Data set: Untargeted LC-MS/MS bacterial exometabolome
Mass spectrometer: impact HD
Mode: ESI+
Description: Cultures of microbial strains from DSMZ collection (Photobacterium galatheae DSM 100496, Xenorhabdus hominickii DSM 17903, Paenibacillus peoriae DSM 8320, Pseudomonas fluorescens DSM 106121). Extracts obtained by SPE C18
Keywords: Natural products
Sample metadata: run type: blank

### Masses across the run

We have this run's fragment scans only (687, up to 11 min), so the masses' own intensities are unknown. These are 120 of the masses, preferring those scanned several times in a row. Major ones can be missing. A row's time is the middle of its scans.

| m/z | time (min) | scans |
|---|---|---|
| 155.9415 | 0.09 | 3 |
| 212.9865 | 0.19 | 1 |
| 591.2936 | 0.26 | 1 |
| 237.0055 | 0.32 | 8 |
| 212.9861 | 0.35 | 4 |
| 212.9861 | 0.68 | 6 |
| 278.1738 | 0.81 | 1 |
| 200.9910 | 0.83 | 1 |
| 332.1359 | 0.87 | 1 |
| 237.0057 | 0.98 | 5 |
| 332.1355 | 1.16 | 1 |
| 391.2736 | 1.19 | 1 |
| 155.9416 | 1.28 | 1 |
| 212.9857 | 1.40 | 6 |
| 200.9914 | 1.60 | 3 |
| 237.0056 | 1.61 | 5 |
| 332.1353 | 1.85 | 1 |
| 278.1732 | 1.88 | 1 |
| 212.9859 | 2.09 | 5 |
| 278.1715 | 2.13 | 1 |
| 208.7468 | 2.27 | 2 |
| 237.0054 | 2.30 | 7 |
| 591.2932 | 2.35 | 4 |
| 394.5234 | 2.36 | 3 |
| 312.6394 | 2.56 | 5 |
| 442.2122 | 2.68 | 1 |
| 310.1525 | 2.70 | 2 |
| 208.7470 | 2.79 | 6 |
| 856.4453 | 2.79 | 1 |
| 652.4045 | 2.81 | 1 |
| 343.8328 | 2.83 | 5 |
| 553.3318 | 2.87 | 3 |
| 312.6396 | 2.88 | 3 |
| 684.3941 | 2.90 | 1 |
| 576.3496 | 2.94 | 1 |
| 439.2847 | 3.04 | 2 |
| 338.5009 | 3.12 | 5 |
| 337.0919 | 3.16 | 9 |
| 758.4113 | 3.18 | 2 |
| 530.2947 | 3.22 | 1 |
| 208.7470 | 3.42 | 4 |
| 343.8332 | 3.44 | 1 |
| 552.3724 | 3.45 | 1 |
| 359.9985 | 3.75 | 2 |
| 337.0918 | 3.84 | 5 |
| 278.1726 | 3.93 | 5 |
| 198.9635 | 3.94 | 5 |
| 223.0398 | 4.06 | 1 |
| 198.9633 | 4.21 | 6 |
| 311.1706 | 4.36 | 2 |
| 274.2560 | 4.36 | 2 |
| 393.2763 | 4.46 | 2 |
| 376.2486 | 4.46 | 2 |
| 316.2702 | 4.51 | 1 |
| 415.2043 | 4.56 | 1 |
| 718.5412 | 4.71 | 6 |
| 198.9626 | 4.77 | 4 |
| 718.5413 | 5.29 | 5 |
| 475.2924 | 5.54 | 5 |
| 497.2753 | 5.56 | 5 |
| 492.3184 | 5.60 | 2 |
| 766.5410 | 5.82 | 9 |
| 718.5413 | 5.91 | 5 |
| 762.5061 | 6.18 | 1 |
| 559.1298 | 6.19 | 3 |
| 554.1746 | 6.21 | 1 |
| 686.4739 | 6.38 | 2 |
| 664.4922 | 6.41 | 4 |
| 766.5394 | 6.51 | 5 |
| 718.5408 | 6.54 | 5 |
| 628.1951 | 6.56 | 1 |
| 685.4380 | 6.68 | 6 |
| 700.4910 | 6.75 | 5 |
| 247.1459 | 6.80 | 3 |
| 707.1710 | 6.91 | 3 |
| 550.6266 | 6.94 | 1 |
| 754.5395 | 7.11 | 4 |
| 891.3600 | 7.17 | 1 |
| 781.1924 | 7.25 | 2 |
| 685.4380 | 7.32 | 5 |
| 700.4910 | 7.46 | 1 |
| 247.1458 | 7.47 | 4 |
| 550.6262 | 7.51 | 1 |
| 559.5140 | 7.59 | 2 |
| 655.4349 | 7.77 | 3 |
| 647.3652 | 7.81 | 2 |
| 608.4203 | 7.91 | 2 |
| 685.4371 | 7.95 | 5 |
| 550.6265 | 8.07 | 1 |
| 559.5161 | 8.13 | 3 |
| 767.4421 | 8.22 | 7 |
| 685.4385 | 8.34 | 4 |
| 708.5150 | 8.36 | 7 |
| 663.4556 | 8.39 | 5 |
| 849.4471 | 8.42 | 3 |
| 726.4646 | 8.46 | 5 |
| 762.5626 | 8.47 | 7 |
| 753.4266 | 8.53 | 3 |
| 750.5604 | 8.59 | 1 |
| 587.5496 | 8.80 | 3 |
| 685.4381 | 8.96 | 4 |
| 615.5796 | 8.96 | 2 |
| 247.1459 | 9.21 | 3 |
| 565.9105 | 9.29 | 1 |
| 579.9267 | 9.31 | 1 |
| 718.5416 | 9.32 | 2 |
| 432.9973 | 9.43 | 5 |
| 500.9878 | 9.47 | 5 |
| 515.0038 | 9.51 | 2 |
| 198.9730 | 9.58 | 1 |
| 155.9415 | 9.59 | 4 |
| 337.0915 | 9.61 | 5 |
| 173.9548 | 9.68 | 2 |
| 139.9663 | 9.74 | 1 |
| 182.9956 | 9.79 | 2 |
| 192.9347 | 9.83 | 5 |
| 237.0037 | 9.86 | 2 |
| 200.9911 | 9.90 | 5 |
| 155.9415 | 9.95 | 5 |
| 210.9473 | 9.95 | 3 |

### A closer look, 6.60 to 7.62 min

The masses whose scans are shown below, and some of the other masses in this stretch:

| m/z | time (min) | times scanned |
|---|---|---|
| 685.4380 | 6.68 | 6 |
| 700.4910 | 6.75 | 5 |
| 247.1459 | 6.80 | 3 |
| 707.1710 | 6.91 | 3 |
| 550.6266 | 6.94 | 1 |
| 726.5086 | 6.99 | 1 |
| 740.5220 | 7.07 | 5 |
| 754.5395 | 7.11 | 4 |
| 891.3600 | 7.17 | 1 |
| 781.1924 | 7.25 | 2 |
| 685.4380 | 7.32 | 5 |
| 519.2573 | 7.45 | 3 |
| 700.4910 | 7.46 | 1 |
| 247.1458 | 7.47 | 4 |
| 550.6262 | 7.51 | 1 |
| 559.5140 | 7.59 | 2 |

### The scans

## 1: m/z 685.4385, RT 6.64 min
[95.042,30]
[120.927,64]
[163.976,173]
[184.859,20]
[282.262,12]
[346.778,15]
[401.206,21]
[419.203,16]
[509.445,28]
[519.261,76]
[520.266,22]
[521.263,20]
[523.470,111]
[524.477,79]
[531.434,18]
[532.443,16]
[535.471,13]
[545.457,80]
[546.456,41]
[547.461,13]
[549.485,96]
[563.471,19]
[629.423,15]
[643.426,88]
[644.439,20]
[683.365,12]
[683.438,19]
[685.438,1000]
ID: The ion is C42H63NaO4P+. Another ion of the same compound would help confirm this.

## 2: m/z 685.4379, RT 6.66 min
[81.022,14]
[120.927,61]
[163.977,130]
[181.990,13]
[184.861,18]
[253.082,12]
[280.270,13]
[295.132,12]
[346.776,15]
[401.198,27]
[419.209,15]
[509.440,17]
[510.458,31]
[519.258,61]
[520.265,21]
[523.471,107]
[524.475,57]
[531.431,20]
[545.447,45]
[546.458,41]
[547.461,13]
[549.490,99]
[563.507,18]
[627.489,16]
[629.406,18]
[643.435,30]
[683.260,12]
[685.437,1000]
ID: The ion is C42H63NaO4P+. Another ion of the same compound would help confirm this.

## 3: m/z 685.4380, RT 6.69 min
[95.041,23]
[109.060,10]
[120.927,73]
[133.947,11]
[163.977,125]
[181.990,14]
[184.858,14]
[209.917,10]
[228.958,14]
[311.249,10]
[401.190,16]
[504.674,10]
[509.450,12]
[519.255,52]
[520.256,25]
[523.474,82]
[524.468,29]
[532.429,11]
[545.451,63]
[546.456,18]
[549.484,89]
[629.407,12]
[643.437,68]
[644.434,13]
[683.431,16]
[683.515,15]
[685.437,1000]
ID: The ion is C42H63NaO4P+. Another ion of the same compound would help confirm this.

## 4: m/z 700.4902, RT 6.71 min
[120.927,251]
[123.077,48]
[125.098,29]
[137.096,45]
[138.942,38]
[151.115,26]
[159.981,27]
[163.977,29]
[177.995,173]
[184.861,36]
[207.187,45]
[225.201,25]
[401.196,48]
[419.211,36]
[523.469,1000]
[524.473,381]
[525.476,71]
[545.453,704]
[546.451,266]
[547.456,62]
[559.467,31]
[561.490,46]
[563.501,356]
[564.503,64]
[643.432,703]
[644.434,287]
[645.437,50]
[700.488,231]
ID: Ion C36H72NNaO8P+, likely [M+Na]+ of C36H72NO8P; structure open. (p = 0.89). Class: Glycerophospholipids.
Annotated peaks:
123.077 C6H12NaO+
137.096 C9H13O+
563.501 C34H68NaO4+
643.432 C33H65NaO8P+ (C3H7N lost)
700.488 C36H72NNaO8P+ precursor

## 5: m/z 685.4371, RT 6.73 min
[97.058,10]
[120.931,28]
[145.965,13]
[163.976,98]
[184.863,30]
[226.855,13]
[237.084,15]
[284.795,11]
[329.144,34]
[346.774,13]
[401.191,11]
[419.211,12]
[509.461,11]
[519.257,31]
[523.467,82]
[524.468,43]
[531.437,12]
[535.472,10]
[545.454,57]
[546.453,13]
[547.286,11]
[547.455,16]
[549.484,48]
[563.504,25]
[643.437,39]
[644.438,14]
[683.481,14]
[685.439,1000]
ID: Best ion formula, uncertain: C42H63NaO4P+. Another ion of the same compound would help confirm this.

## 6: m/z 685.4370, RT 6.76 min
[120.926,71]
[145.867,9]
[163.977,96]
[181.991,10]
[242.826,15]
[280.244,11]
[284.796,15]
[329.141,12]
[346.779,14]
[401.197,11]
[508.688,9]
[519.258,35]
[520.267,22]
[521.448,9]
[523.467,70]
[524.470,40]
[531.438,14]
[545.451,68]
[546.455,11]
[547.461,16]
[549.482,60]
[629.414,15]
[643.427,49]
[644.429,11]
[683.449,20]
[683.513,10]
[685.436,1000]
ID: Best ion formula, uncertain: C42H63NaO4P+. Another ion of the same compound would help confirm this.

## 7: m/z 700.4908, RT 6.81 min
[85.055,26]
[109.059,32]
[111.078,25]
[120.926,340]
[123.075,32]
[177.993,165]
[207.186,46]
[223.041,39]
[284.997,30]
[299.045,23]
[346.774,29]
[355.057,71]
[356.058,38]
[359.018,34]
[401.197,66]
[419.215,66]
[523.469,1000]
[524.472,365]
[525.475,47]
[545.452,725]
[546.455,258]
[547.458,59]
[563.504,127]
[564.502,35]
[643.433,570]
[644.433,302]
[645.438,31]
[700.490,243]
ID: Ion C36H72NNaO8P+, likely [M+Na]+ of C36H72NO8P; structure open. (p = 0.90). Class: Glycerophospholipids.
Annotated peaks:
419.215 C18H37NaO7P+
643.433 C33H65NaO8P+ (C3H7N lost)
700.490 C36H72NNaO8P+ precursor

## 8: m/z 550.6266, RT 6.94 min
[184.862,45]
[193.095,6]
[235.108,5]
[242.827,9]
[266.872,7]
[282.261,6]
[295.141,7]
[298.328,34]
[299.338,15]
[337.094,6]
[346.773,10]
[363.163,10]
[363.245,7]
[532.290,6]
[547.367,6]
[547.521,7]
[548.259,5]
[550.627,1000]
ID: Reads as inorganic or metal-containing ion. A better scan would help confirm this. (p = 0.74)

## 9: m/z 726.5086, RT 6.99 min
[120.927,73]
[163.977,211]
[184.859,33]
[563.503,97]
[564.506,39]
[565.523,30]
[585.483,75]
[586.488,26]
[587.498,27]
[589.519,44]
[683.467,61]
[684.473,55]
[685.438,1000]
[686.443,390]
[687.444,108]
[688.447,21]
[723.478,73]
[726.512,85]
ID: Best ion formula, uncertain: C38H74NNaO8P+. Much of the strong signal is not assigned to this ion.

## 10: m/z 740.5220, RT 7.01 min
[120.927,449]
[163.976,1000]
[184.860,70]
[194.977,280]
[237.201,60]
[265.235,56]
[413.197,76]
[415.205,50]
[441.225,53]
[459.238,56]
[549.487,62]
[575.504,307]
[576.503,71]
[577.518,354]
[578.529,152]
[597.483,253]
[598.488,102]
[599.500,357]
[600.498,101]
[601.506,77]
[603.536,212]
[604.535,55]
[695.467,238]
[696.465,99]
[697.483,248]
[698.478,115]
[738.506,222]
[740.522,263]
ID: Best ion formula, uncertain: C39H76NNaO8P+. (p = 0.80). Class: Glycerophospholipids.
Annotated peaks:
599.500 C37H68NaO4+
604.535 C38H70NO4+
695.467 C37H69NaO8P+ (C2H7N lost)
697.483 C37H71NaO8P+ (C2H5N lost)
698.478 C36H70NNaO8P+ (C3H6 lost)
740.522 C39H76NNaO8P+ precursor

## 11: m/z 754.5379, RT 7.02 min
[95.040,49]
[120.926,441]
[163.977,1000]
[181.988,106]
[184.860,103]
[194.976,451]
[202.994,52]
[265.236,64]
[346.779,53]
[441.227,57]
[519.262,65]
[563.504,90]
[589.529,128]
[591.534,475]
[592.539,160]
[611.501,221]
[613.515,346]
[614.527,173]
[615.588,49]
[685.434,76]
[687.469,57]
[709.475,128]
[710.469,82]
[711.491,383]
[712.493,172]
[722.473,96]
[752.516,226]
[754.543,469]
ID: Precursor loses C2H7N to 709.475, C2H8NO4P to 613.515.

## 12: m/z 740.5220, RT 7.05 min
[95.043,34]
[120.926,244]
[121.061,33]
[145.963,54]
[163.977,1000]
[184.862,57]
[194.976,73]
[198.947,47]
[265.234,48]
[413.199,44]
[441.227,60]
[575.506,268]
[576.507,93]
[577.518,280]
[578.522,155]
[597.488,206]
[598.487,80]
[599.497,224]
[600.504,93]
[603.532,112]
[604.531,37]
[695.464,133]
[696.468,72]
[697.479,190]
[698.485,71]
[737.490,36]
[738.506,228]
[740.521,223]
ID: Best ion formula, uncertain: C39H76NNaO8P+. (p = 0.80). Class: Glycerophospholipids.
Annotated peaks:
145.963 C3HNO4P+
598.487 C38H64NO4+
599.497 C37H68NaO4+
603.532 C37H72NaO4+
695.464 C37H69NaO8P+ (C2H7N lost)
697.479 C37H71NaO8P+ (C2H5N lost)
740.521 C39H76NNaO8P+ precursor

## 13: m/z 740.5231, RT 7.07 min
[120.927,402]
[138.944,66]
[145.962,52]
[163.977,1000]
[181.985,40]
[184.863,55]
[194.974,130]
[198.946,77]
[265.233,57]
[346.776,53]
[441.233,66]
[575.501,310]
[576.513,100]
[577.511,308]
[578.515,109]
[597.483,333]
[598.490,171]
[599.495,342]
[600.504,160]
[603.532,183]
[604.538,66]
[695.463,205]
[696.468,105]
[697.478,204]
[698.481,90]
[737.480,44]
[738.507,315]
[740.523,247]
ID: A weak lead: PE 34:1, C39H76NO8P, [M+Na]+. (p = 0.67).
Annotated peaks:
138.944 CO6P+
145.962 CH2NNaO4P+
598.490 C33H70NNaO4P+
600.504 C38H66NO4+
603.532 C37H72NaO4+
695.463 C37H69NaO8P+ (C2H7N lost)
697.478 C37H71NaO8P+ (C2H5N lost)
740.523 C39H76NNaO8P+ precursor

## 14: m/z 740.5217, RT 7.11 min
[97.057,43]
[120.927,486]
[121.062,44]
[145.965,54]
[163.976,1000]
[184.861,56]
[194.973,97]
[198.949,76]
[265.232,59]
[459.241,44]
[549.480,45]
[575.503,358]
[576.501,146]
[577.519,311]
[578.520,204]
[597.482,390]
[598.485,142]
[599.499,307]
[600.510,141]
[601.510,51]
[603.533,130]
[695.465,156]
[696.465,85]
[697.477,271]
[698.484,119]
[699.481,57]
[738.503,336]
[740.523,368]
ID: Best ion formula, uncertain: C39H76NNaO8P+. (p = 0.80). Class: Glycerophospholipids.
Annotated peaks:
121.062 C6H10NaO+
576.501 C36H66NO4+
599.499 C37H68NaO4+
603.533 C37H72NaO4+
695.465 C37H69NaO8P+ (C2H7N lost)
697.477 C37H71NaO8P+ (C2H5N lost)
740.523 C39H76NNaO8P+ precursor

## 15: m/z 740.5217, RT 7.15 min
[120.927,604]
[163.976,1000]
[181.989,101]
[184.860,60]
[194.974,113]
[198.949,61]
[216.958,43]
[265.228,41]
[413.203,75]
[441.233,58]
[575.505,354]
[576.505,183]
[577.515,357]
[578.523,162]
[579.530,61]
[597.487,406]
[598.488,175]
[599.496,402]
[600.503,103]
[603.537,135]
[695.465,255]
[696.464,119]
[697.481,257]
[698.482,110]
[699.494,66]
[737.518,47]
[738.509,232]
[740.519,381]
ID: Best ion formula, uncertain: C39H76NNaO8P+. (p = 0.80). Class: Glycerophospholipids.
Annotated peaks:
600.503 C38H66NO4+
695.465 C37H69NaO8P+ (C2H7N lost)
697.481 C37H71NaO8P+ (C2H5N lost)
740.519 C39H76NNaO8P+ precursor

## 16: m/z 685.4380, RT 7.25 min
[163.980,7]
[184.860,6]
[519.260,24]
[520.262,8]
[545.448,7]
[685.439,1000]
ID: Best ion formula, uncertain: C42H63NaO4P+. Another ion of the same compound would help confirm this. (p = 0.63).
Annotated peaks:
519.260 C30H41NaO4P+
685.439 C42H63NaO4P+ precursor

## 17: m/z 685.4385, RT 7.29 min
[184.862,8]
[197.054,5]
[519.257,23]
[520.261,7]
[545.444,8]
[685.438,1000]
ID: Best ion formula, uncertain: C42H63NaO4P+. Another ion of the same compound would help confirm this.

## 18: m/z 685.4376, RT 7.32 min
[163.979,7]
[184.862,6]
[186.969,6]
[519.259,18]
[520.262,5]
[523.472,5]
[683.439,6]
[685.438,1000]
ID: Best ion formula, uncertain: C42H63NaO4P+. Another ion of the same compound would help confirm this.

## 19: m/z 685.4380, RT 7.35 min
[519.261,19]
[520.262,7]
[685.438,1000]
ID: Ion C42H63NaO4P+, likely [M+Na]+ of C42H63O4P; structure open. Another ion of the same compound would help confirm this. (p = 0.74).
Annotated peaks:
519.261 C30H41NaO4P+
685.438 C42H63NaO4P+ precursor

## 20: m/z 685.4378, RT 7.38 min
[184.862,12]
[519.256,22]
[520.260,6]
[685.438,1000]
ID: The ion is C42H63NaO4P+. Another ion of the same compound would help confirm this.

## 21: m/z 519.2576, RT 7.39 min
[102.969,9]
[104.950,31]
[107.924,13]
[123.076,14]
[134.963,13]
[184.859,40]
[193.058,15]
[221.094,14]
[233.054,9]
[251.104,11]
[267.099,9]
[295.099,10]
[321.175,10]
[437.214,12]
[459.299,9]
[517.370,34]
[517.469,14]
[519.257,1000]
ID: Best ion formula, uncertain: C27H34F3N4O3+. A better scan would help confirm this.

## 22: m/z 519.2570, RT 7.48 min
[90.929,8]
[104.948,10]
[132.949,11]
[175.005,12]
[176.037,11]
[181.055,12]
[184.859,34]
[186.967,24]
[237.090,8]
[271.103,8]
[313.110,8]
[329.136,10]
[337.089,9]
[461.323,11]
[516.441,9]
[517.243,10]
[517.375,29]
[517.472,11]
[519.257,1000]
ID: The ion is C27H34F3N4O3+. A better scan would help confirm this.

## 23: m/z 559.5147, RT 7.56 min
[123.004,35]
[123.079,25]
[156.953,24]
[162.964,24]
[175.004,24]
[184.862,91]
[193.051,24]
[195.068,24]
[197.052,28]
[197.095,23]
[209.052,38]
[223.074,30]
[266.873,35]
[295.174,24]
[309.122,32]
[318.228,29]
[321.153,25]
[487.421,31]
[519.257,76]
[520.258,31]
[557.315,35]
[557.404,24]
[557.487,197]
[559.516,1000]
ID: Reads as inorganic or metal-containing ion. A better scan would help confirm this. (p = 0.78)

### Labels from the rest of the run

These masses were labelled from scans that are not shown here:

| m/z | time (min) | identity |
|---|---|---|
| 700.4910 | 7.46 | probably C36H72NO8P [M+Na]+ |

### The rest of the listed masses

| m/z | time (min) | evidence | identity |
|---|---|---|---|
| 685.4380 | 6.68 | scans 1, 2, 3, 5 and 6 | probably C42H63NaO4P+ |
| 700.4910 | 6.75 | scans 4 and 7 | probably C36H72NO8P [M+Na]+ |
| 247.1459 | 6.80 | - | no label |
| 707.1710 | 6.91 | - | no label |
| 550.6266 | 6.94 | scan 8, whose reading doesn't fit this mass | no label |
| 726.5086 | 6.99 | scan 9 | tentatively C38H74NNaO8P+ (the spectrum may be mixed) |
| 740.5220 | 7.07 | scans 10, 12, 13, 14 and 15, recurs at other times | tentatively PE 34:1, C39H76NO8P [M+Na]+ (perhaps background, or a peak's tail) |
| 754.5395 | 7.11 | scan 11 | no label |
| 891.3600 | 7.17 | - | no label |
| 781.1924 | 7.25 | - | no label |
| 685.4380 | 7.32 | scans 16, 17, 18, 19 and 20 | probably C42H63O4P [M+Na]+ |
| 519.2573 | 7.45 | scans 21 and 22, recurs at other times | tentatively C27H34F3N4O3+ (perhaps background, or a peak's tail) |
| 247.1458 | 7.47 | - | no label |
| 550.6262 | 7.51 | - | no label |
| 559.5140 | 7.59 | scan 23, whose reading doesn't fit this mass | no label |